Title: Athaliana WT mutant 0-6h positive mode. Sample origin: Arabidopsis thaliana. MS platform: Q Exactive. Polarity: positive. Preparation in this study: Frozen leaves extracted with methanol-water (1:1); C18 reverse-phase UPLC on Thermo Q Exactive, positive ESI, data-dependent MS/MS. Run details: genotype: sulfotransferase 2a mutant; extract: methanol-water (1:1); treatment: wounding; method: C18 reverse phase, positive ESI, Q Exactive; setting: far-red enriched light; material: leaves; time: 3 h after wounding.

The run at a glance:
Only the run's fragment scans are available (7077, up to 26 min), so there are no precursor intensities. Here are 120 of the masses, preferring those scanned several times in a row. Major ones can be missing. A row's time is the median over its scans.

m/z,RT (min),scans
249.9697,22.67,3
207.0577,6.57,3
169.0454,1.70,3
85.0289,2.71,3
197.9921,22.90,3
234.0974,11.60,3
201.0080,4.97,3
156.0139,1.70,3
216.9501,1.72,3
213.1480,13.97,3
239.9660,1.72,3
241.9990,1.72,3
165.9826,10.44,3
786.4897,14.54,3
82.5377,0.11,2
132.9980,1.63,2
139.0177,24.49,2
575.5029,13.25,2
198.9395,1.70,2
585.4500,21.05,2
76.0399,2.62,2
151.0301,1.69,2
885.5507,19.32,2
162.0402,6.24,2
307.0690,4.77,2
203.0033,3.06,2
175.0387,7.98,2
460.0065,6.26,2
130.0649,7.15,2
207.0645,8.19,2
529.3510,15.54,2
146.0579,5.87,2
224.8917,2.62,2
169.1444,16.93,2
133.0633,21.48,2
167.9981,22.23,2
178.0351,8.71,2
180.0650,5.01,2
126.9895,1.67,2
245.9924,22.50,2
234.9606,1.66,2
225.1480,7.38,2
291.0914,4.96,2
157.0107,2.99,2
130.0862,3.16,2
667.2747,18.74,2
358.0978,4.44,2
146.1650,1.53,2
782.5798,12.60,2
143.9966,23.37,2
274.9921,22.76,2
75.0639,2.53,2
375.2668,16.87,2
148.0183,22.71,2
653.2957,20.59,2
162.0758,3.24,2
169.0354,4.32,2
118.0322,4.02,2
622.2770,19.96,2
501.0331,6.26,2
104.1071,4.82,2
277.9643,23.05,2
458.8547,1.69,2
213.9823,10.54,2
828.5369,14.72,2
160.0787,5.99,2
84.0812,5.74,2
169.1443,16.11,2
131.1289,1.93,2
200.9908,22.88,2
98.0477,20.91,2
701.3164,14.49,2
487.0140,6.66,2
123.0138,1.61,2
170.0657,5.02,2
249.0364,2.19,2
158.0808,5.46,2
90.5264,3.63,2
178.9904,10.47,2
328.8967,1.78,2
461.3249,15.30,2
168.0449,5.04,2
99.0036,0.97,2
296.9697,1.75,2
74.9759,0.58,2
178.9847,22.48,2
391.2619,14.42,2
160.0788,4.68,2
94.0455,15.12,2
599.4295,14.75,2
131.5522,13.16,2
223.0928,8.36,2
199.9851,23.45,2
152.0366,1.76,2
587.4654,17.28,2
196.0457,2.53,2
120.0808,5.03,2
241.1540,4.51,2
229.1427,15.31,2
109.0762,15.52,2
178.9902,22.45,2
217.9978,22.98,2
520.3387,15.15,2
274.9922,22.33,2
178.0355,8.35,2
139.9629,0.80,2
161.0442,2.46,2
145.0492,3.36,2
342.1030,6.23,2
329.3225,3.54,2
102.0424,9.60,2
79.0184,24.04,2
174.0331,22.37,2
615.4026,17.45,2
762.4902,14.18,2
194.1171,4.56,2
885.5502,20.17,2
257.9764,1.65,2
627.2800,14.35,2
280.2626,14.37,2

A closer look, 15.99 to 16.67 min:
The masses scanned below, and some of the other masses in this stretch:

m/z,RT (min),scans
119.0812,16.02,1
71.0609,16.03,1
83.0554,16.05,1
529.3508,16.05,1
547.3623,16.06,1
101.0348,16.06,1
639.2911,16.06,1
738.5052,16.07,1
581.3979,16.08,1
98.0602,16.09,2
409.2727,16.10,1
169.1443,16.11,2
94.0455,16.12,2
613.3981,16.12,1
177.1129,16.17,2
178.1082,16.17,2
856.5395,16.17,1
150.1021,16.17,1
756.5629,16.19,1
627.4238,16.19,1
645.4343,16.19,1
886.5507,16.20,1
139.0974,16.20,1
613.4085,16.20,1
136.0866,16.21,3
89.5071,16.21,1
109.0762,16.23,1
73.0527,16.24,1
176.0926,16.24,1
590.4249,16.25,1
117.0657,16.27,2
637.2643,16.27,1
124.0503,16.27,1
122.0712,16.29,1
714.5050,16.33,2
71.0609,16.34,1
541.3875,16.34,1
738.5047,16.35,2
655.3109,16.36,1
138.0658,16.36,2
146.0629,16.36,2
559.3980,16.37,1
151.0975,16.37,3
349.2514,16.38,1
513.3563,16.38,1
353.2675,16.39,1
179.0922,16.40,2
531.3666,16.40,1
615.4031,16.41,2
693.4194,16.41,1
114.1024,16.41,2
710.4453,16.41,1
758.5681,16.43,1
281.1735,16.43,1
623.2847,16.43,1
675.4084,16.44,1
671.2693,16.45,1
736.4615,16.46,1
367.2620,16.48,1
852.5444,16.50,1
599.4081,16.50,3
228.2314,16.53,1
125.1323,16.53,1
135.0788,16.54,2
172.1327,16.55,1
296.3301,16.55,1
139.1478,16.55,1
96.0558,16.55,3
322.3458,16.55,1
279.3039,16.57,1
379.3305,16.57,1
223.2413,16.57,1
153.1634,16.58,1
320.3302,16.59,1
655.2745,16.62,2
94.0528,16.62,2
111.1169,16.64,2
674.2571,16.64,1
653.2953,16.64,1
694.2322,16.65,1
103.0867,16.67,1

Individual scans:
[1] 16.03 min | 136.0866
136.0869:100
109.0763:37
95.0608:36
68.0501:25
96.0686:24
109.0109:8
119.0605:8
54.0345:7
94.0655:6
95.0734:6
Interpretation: The ion is C7H10N3+. (p = 1.00).
Peaks: 54.0345 C3H4N+ (loss of C4H6N2) | 68.0501 C4H6N+ (loss of C3H4N2) | 94.0655 C6H8N+ (loss of CH2N2) | 95.0608 C5H7N2+ (loss of C2H3N) | 109.0763 C6H9N2+ (loss of HCN) | 119.0605 C7H7N2+ (loss of NH3) | 136.0869 C7H10N3+ precursor

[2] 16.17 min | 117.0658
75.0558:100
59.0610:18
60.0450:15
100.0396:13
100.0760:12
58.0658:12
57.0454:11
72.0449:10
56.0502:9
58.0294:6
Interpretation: Ion C4H9N2O2+, likely [M+H]+ of C4H8N2O2; structure open. (p = 0.90).
Peaks: 56.0502 C3H6N+ (loss of CH3NO2) | 57.0454 C2H5N2+ (loss of C2H4O2) | 58.0294 C2H4NO+ (loss of C2H5NO) | 58.0658 C3H8N+ (loss of CHNO2) | 59.0610 C2H7N2+ (loss of C2H2O2) | 60.0450 C2H6NO+ (loss of C2H3NO) | 72.0449 C3H6NO+ (loss of CH3NO) | 75.0558 C2H7N2O+ (loss of C2H2O) | 100.0396 C4H6NO2+ (loss of NH3)
Possible structures for C4H8N2O2 [M+H]+ (probability): CC(=O)NNC(C)=O, p=0.13 | N-Acetylglycinamide, CC(=O)NCC(N)=O, p=0.04 | other, p=0.83

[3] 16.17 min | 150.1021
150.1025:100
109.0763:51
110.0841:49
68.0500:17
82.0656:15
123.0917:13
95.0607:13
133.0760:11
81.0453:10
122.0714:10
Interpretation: The ion is C8H12N3+. (p = 0.97).
Peaks: 68.0500 C4H6N+ (loss of C4H6N2) | 81.0453 C4H5N2+ (loss of C4H7N) | 82.0656 C5H8N+ (loss of C3H4N2) | 95.0607 C5H7N2+ (loss of C3H5N) | 109.0763 C6H9N2+ (loss of C2H3N) | 122.0714 C6H8N3+ (loss of C2H4) | 123.0917 C7H11N2+ (loss of HCN) | 133.0760 C8H9N2+ (loss of NH3) | 150.1025 C8H12N3+ precursor

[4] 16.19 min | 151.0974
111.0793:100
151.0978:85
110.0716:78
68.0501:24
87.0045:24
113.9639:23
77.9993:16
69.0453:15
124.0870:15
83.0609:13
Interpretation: The ion is C7H11N4+. (p = 0.99).
Peaks: 68.0501 C4H6N+ (loss of C3H5N3) | 69.0453 C3H5N2+ (loss of C4H6N2) | 83.0609 C4H7N2+ (loss of C3H4N2) | 110.0716 C5H8N3+ (loss of C2H3N) | 124.0870 C6H10N3+ (loss of HCN) | 151.0978 C7H11N4+ precursor

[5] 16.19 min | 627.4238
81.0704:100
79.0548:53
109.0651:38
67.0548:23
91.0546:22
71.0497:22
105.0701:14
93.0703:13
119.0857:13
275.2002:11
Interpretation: The ion is C38H59O7+. This ion alone may not settle the call. (p = 0.91).
Peaks: 67.0548 C5H7+ | 71.0497 C4H7O+ | 79.0548 C6H7+ | 81.0704 C6H9+ | 91.0546 C7H7+ | 93.0703 C7H9+ | 105.0701 C8H9+ | 109.0651 C7H9O+ | 119.0857 C9H11+

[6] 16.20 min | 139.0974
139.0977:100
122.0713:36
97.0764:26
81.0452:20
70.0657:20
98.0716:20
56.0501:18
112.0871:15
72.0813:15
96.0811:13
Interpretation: The ion is C6H11N4+. (p = 1.00).
Peaks: 56.0501 C3H6N+ (loss of C3H5N3) | 70.0657 C4H8N+ (loss of C2H3N3) | 72.0813 C4H10N+ (loss of C2HN3) | 81.0452 C4H5N2+ (loss of C2H6N2) | 97.0764 C5H9N2+ (loss of CH2N2) | 98.0716 C4H8N3+ (loss of C2H3N) | 112.0871 C5H10N3+ (loss of HCN) | 122.0713 C6H8N3+ (loss of NH3) | 139.0977 C6H11N4+ precursor

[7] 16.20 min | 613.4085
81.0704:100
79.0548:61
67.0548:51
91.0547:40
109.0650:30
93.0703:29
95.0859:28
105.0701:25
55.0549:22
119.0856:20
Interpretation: Tentative composition C37H57O7+. This ion alone may not settle the call. (p = 0.69).
Peaks: 55.0549 C4H7+ | 67.0548 C5H7+ | 79.0548 C6H7+ | 81.0704 C6H9+ | 91.0547 C7H7+ | 93.0703 C7H9+ | 95.0859 C7H11+ | 105.0701 C8H9+ | 109.0650 C7H9O+ | 119.0856 C9H11+

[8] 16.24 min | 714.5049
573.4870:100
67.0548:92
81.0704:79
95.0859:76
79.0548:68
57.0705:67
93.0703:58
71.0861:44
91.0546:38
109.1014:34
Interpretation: Lipid: PE 34:3 (C39H72NO8P, [M+H]+).
Peaks: 57.0705 C4H9+ | 67.0548 C5H7+ | 71.0861 C5H11+ | 79.0548 C6H7+ | 81.0704 C6H9+ | 91.0546 C7H7+ | 93.0703 C7H9+ | 95.0859 C7H11+ | 109.1014 C8H13+

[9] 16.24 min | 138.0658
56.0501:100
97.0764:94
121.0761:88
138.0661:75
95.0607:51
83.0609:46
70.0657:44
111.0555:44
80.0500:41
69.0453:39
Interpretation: The ion is C6H8N3O+. (p = 1.00).
Peaks: 56.0501 C3H6N+ (loss of C3H2N2O) | 69.0453 C3H5N2+ (loss of C3H3NO) | 70.0657 C4H8N+ (loss of C2N2O) | 80.0500 C5H6N+ (loss of CH2N2O) | 83.0609 C4H7N2+ (loss of C2HNO) | 95.0607 C5H7N2+ (loss of HNCO) | 111.0555 C5H7N2O+ (loss of HCN) | 138.0661 C6H8N3O+ precursor

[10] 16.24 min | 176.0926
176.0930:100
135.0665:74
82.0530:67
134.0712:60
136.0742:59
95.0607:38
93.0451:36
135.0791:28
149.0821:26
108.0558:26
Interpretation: The ion is C8H10N5+. (p = 0.99).
Peaks: 93.0451 C5H5N2+ (loss of C3H5N3) | 95.0607 C5H7N2+ (loss of C3H3N3) | 108.0558 C5H6N3+ (loss of C3H4N2) | 134.0712 C7H8N3+ (loss of CH2N2) | 135.0665 C6H7N4+ (loss of C2H3N) | 135.0791 C7H9N3+• | 136.0742 C6H8N4+• | 149.0821 C7H9N4+ (loss of HCN) | 176.0930 C8H10N5+ precursor

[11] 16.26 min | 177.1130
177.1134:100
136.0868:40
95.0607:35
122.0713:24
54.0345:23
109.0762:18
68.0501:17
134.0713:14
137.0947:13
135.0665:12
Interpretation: The ion is C9H13N4+. (p = 1.00).
Peaks: 54.0345 C3H4N+ (loss of C6H9N3) | 68.0501 C4H6N+ (loss of C5H7N3) | 95.0607 C5H7N2+ (loss of C4H6N2) | 109.0762 C6H9N2+ (loss of C3H4N2) | 122.0713 C6H8N3+ (loss of C3H5N) | 134.0713 C7H8N3+ (loss of C2H5N) | 135.0665 C6H7N4+ (loss of C3H6) | 136.0868 C7H10N3+ (loss of C2H3N) | 137.0947 C7H11N3+• | 177.1134 C9H13N4+ precursor

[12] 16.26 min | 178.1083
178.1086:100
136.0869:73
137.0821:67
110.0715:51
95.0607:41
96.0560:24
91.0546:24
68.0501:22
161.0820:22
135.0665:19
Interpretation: The ion is C8H12N5+. (p = 0.98).
Peaks: 68.0501 C4H6N+ (loss of C4H6N4) | 95.0607 C5H7N2+ (loss of C3H5N3) | 96.0560 C4H6N3+ (loss of C4H6N2) | 110.0715 C5H8N3+ (loss of C3H4N2) | 135.0665 C6H7N4+ (loss of C2H5N) | 136.0869 C7H10N3+ (loss of CH2N2) | 137.0821 C6H9N4+ (loss of C2H3N) | 161.0820 C8H9N4+ (loss of NH3) | 178.1086 C8H12N5+ precursor

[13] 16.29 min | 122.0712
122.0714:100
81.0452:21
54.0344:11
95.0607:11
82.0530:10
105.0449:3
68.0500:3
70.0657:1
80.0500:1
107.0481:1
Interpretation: The ion is C6H8N3+. (p = 1.00).
Peaks: 54.0344 C3H4N+ (loss of C3H4N2) | 68.0500 C4H6N+ (loss of C2H2N2) | 80.0500 C5H6N+ (loss of CH2N2) | 81.0452 C4H5N2+ (loss of C2H3N) | 95.0607 C5H7N2+ (loss of HCN) | 105.0449 C6H5N2+ (loss of NH3) | 122.0714 C6H8N3+ precursor

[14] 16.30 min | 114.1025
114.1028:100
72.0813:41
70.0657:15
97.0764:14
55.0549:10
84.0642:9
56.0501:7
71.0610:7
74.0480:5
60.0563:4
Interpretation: The ion is C5H12N3+. (p = 0.99).
Peaks: 55.0549 C4H7+ (loss of CH5N3) | 56.0501 C3H6N+ (loss of C2H6N2) | 70.0657 C4H8N+ (loss of CH4N2) | 71.0610 C3H7N2+ (loss of C2H5N) | 72.0813 C4H10N+ (loss of CH2N2) | 97.0764 C5H9N2+ (loss of NH3) | 114.1028 C5H12N3+ precursor

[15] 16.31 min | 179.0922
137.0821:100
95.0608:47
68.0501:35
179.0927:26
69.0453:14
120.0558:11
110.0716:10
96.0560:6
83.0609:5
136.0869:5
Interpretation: The ion is C8H11N4O+. (p = 0.98).
Peaks: 68.0501 C4H6N+ (loss of C4H5N3O) | 69.0453 C3H5N2+ (loss of C5H6N2O) | 83.0609 C4H7N2+ (loss of C4H4N2O) | 95.0608 C5H7N2+ (loss of C3H4N2O) | 96.0560 C4H6N3+ (loss of C4H5NO) | 110.0716 C5H8N3+ (loss of C3H3NO) | 120.0558 C6H6N3+ (loss of C2H5NO) | 136.0869 C7H10N3+ (loss of HNCO) | 137.0821 C6H9N4+ (loss of C2H2O) | 179.0927 C8H11N4O+ precursor

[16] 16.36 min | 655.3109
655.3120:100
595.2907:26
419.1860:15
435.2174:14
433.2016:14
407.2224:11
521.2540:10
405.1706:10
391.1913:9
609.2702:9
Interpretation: Ion C37H43N4O7+, likely [M+H]+ of C37H42N4O7; structure open. (p = 0.87). Likely class: Tetrapyrroles and derivatives.
Peaks: 391.1913 C25H27O4+ | 407.2224 C26H31O4+ | 419.1860 C26H27O5+ | 433.2016 C27H29O5+ | 435.2174 C27H31O5+ | 521.2540 C31H37O7+ (loss of C6H6N4) | 609.2702 C35H37N4O6+ (loss of C2H6O) | 655.3120 C37H43N4O7+ precursor

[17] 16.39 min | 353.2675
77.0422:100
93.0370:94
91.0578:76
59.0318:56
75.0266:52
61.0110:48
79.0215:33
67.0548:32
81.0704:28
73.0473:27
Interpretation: The ion is C21H37O4+. A better scan would help confirm this. Some main peaks are unassigned, so the spectrum may be mixed.

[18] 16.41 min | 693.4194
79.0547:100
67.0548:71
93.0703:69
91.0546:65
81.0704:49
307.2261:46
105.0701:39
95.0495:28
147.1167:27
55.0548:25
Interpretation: Tentative composition C38H61O11+. (p = 0.59).
Peaks: 55.0548 C4H7+ | 67.0548 C5H7+ | 79.0547 C6H7+ | 81.0704 C6H9+ | 91.0546 C7H7+ | 93.0703 C7H9+ | 95.0495 C6H7O+ | 105.0701 C8H9+ | 147.1167 C11H15+

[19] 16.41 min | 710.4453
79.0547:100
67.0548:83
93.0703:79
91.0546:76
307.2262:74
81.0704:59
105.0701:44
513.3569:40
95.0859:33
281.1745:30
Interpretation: Ion C38H64NO11+, likely [M+NH4]+ of C38H60O11; structure open. (p = 0.76).
Peaks: 67.0548 C5H7+ | 79.0547 C6H7+ | 81.0704 C6H9+ | 91.0546 C7H7+ | 93.0703 C7H9+ | 95.0859 C7H11+ | 105.0701 C8H9+ | 281.1745 C16H25O4+ | 513.3569 C32H49O5+ (loss of C6H15NO6)

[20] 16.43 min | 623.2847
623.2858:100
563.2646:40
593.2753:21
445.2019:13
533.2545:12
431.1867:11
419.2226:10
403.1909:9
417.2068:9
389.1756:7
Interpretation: Ion C36H39N4O6+, likely [M+H]+ of C36H38N4O6; structure open. (p = 0.96).
Peaks: 389.1756 C25H25O4+ | 403.1909 C26H27O4+ | 417.2068 C27H29O4+ | 593.2753 C35H37N4O5+ (loss of CH2O) | 623.2858 C36H39N4O6+ precursor
Possible structures for C36H38N4O6 [M+H]+ (probability): COC(=O)CCC1=C(C)c2cc3[nH]c(cc4nc(cc5[nH]c(cc1n2)c(CCC(=O)OC)c5C)C(C1CO1)=C4C)c(C1CO1)c3C, p=0.20 | other, p=0.80

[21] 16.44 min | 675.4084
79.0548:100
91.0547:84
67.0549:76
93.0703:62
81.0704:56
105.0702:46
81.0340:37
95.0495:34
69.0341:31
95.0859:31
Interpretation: Elutes with scan 19, and the two masses fit one molecule, C38H60O11, as [M+NH4]+ there and [M+H-H2O]+ here. So this ion is probably C38H59O10+.
Peaks: 67.0549 C5H7+ | 69.0341 C4H5O+ | 79.0548 C6H7+ | 81.0340 C5H5O+ | 81.0704 C6H9+ | 91.0547 C7H7+ | 93.0703 C7H9+ | 95.0495 C6H7O+ | 95.0859 C7H11+ | 105.0702 C8H9+

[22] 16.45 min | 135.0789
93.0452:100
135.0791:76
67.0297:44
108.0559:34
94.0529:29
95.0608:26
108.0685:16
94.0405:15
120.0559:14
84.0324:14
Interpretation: Mass differences fit HCN to 108.0685. Fragments with one fitting formula: 120.0559 C6H6N3+, 108.0559 C5H6N3+, 95.0608 C5H7N2+, 94.0405 C4H4N3+, 93.0452 C5H5N2+, 67.0297 C3H3N2+.

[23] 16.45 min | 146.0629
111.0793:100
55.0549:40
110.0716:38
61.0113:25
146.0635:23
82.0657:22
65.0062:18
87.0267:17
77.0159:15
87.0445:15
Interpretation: The ion is C6H12NOS+.

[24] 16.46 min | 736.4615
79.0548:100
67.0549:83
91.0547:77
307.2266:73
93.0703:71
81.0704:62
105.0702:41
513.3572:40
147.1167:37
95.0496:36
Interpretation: Formula candidates: C40H66NO11+, score 0.71. Assuming C40H66NO11+: peaks explained: 513.3572 C32H49O5+, 307.2266 C19H31O3+, 147.1167 C11H15+, 105.0702 C8H9+, 95.0496 C6H7O+, 93.0703 C7H9+, 91.0547 C7H7+, 81.0704 C6H9+, 79.0548 C6H7+, 67.0549 C5H7+.

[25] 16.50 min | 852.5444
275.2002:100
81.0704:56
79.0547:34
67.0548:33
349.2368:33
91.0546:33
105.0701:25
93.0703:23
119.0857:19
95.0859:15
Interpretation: Fragments with one fitting formula: 119.0857 C9H11+, 105.0701 C8H9+, 95.0859 C7H11+, 93.0703 C7H9+, 91.0546 C7H7+, 81.0704 C6H9+, 79.0547 C6H7+, 67.0548 C5H7+. Often a marker: 91.0546 (benzyl or tropylium); isomers are possible.

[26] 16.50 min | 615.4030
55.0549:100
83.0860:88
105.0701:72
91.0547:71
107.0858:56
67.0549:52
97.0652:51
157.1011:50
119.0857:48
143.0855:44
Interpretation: Tentative composition C40H55O5+. (p = 0.63).
Peaks: 55.0549 C4H7+ | 67.0549 C5H7+ | 83.0860 C6H11+ | 91.0547 C7H7+ | 97.0652 C6H9O+ | 105.0701 C8H9+ | 107.0858 C8H11+ | 119.0857 C9H11+ | 143.0855 C11H11+ | 157.1011 C12H13+

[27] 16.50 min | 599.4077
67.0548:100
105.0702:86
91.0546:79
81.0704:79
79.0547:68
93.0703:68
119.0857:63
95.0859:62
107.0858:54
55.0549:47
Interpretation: Tentative composition C40H55O4+. (p = 0.56).
Peaks: 55.0549 C4H7+ | 67.0548 C5H7+ | 79.0547 C6H7+ | 81.0704 C6H9+ | 91.0546 C7H7+ | 93.0703 C7H9+ | 95.0859 C7H11+ | 105.0702 C8H9+ | 107.0858 C8H11+ | 119.0857 C9H11+

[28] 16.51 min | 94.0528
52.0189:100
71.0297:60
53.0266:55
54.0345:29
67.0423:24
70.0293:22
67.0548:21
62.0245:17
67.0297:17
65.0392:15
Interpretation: Mass differences fit HCN to 67.0423. Fragments with one fitting formula: 67.0297 C3H3N2+, 65.0392 C5H5+, 54.0345 C3H4N+, 52.0189 C3H2N+.

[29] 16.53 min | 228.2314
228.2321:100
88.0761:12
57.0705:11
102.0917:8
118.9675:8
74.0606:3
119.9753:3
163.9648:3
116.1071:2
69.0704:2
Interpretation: [M+H]+ of C14H29NO; probably Tetradecanamide, CCCCCCCCCCCCCC(N)=O or a near isomer. (p = 0.78).
Peaks: 57.0705 C4H9+ (loss of C10H21NO) | 69.0704 C5H9+ (loss of C9H21NO) | 74.0606 C3H8NO+ (loss of C11H22) | 88.0761 C4H10NO+ (loss of C10H20) | 102.0917 C5H12NO+ (loss of C9H18) | 116.1071 C6H14NO+ (loss of C8H16) | 228.2321 C14H30NO+ precursor
Possible structures for C14H29NO [M+H]+ (probability): Tetradecanamide, CCCCCCCCCCCCCC(N)=O, p=0.33 | other, p=0.67

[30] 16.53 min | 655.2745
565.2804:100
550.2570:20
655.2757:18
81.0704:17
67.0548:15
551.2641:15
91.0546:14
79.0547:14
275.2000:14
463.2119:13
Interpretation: Tentative composition C36H39N4O8+. (p = 0.63).
Peaks: 67.0548 C5H7+ | 79.0547 C6H7+ | 81.0704 C6H9+ | 91.0546 C7H7+ | 275.2000 C16H25N3O+• | 463.2119 C28H31O6+ (loss of C8H8N4O2) | 550.2570 C30H36N3O7+ (loss of C6H3NO) | 655.2757 C36H39N4O8+ precursor

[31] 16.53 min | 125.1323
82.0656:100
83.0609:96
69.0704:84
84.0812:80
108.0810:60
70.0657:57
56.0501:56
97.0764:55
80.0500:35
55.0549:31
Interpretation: Mass differences fit C4H8 to 69.0704. Fragments with one fitting formula: 69.0704 C5H9+, 55.0549 C4H7+.

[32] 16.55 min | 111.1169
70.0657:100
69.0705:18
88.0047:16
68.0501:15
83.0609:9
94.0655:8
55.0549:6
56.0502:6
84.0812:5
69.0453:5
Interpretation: Mass differences fit C3H6 to 69.0705. Fragments with one fitting formula: 69.0705 C5H9+, 55.0549 C4H7+.

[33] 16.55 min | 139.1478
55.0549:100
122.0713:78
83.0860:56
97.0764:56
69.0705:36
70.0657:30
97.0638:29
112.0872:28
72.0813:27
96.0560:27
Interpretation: Mass differences fit C4H8 to 83.0860. Fragments with one fitting formula: 83.0860 C6H11+, 69.0705 C5H9+, 55.0549 C4H7+.

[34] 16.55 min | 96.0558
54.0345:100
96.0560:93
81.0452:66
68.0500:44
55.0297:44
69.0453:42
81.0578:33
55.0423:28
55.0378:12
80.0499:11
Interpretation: Tentative composition C4H6N3+. (p = 0.70).
Peaks: 54.0345 C3H4N+ (loss of CH2N2) | 55.0297 C2H3N2+ (loss of C2H3N) | 69.0453 C3H5N2+ (loss of HCN) | 96.0560 C4H6N3+ precursor
Possible structures for C4H5N3 [M+H]+ (probability): 2-aminopyrimidine, Nc1ncccn1, p=0.14 | other, p=0.86

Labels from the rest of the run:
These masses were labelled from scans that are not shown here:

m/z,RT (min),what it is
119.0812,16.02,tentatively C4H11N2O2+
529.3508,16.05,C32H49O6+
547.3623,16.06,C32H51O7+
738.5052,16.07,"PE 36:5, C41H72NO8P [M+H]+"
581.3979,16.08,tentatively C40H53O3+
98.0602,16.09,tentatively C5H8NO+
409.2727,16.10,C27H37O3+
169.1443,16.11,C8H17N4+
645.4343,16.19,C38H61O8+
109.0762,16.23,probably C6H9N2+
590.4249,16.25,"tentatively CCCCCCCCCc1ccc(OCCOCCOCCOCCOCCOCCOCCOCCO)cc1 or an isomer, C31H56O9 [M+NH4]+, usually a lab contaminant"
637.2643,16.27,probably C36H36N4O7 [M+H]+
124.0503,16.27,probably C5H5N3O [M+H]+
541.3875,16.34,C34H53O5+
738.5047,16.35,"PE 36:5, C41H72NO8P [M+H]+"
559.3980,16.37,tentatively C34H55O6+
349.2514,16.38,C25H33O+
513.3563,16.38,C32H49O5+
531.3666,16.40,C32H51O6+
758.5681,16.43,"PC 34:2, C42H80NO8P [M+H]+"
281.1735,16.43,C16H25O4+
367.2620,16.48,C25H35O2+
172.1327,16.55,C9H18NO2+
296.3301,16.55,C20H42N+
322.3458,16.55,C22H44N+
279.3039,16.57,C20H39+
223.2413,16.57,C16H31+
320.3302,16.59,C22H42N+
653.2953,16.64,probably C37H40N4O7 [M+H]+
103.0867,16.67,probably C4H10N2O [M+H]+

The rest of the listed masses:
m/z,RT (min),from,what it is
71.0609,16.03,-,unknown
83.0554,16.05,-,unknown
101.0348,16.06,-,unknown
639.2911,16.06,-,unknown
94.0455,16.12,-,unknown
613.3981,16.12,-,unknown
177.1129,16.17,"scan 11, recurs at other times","C9H13N4+ (perhaps background, or a peak's tail)"
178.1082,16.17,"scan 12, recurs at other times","C8H12N5+ (perhaps background, or a peak's tail)"
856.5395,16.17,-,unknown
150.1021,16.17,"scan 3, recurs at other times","C8H12N3+ (perhaps background, or a peak's tail)"
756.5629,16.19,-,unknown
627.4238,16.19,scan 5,probably C38H59O7+
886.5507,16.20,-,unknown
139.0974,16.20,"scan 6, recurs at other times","C6H11N4+ (perhaps background, or a peak's tail)"
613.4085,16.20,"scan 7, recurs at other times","tentatively C37H57O7+ (perhaps background, or a peak's tail)"
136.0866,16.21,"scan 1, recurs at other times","C7H10N3+ (perhaps background, or a peak's tail)"
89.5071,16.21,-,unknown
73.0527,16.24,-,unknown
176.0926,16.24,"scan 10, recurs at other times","C8H10N5+ (perhaps background, or a peak's tail)"
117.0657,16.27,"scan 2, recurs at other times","probably C4H8N2O2 [M+H]+ (perhaps background, or a peak's tail)"
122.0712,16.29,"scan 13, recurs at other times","C6H8N3+ (perhaps background, or a peak's tail)"
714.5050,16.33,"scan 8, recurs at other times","PE 34:3, C39H72NO8P [M+H]+ (perhaps background, or a peak's tail)"
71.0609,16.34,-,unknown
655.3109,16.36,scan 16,probably C37H42N4O7 [M+H]+
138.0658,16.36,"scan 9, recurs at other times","C6H8N3O+ (perhaps background, or a peak's tail)"
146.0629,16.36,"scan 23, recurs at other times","probably C6H12NOS+ (perhaps background, or a peak's tail)"
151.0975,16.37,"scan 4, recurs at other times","C7H11N4+ (perhaps background, or a peak's tail)"
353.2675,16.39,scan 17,probably C21H37O4+ (the spectrum may be mixed)
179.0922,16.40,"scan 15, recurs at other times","C8H11N4O+ (perhaps background, or a peak's tail)"
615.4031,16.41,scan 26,tentatively C40H55O5+
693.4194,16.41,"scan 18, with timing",probably [M+H]+ of the molecule that gives 710.4453 (C38H60O11)
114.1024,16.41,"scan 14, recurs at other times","C5H12N3+ (perhaps background, or a peak's tail)"
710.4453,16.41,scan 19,probably C38H60O11 [M+NH4]+
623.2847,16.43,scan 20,probably C36H38N4O6 [M+H]+
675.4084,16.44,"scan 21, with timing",probably [M+H-H2O]+ of the molecule that gives 710.4453 (C38H60O11)
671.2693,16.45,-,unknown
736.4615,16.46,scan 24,unknown
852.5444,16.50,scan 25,unknown
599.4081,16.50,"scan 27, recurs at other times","tentatively C40H55O4+ (perhaps background, or a peak's tail)"
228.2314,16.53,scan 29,"likely Tetradecanamide or an isomer, C14H29NO [M+H]+, usually a lab contaminant"
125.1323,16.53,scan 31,unknown
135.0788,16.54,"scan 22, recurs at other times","unknown (perhaps background, or a peak's tail)"
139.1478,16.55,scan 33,unknown
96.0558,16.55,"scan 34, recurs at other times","tentatively C4H6N3+ (perhaps background, or a peak's tail)"
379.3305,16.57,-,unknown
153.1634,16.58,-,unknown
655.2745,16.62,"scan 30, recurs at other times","tentatively C36H39N4O8+ (perhaps background, or a peak's tail)"
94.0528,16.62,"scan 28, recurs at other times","unknown (perhaps background, or a peak's tail)"
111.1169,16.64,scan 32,unknown
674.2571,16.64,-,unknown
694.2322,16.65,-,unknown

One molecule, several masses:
- At 16.41 min, 3 masses probably come from one molecule, C38H60O11: 710.4453 [M+NH4]+, 693.4194 [M+H]+ and 675.4084 [M+H-H2O]+.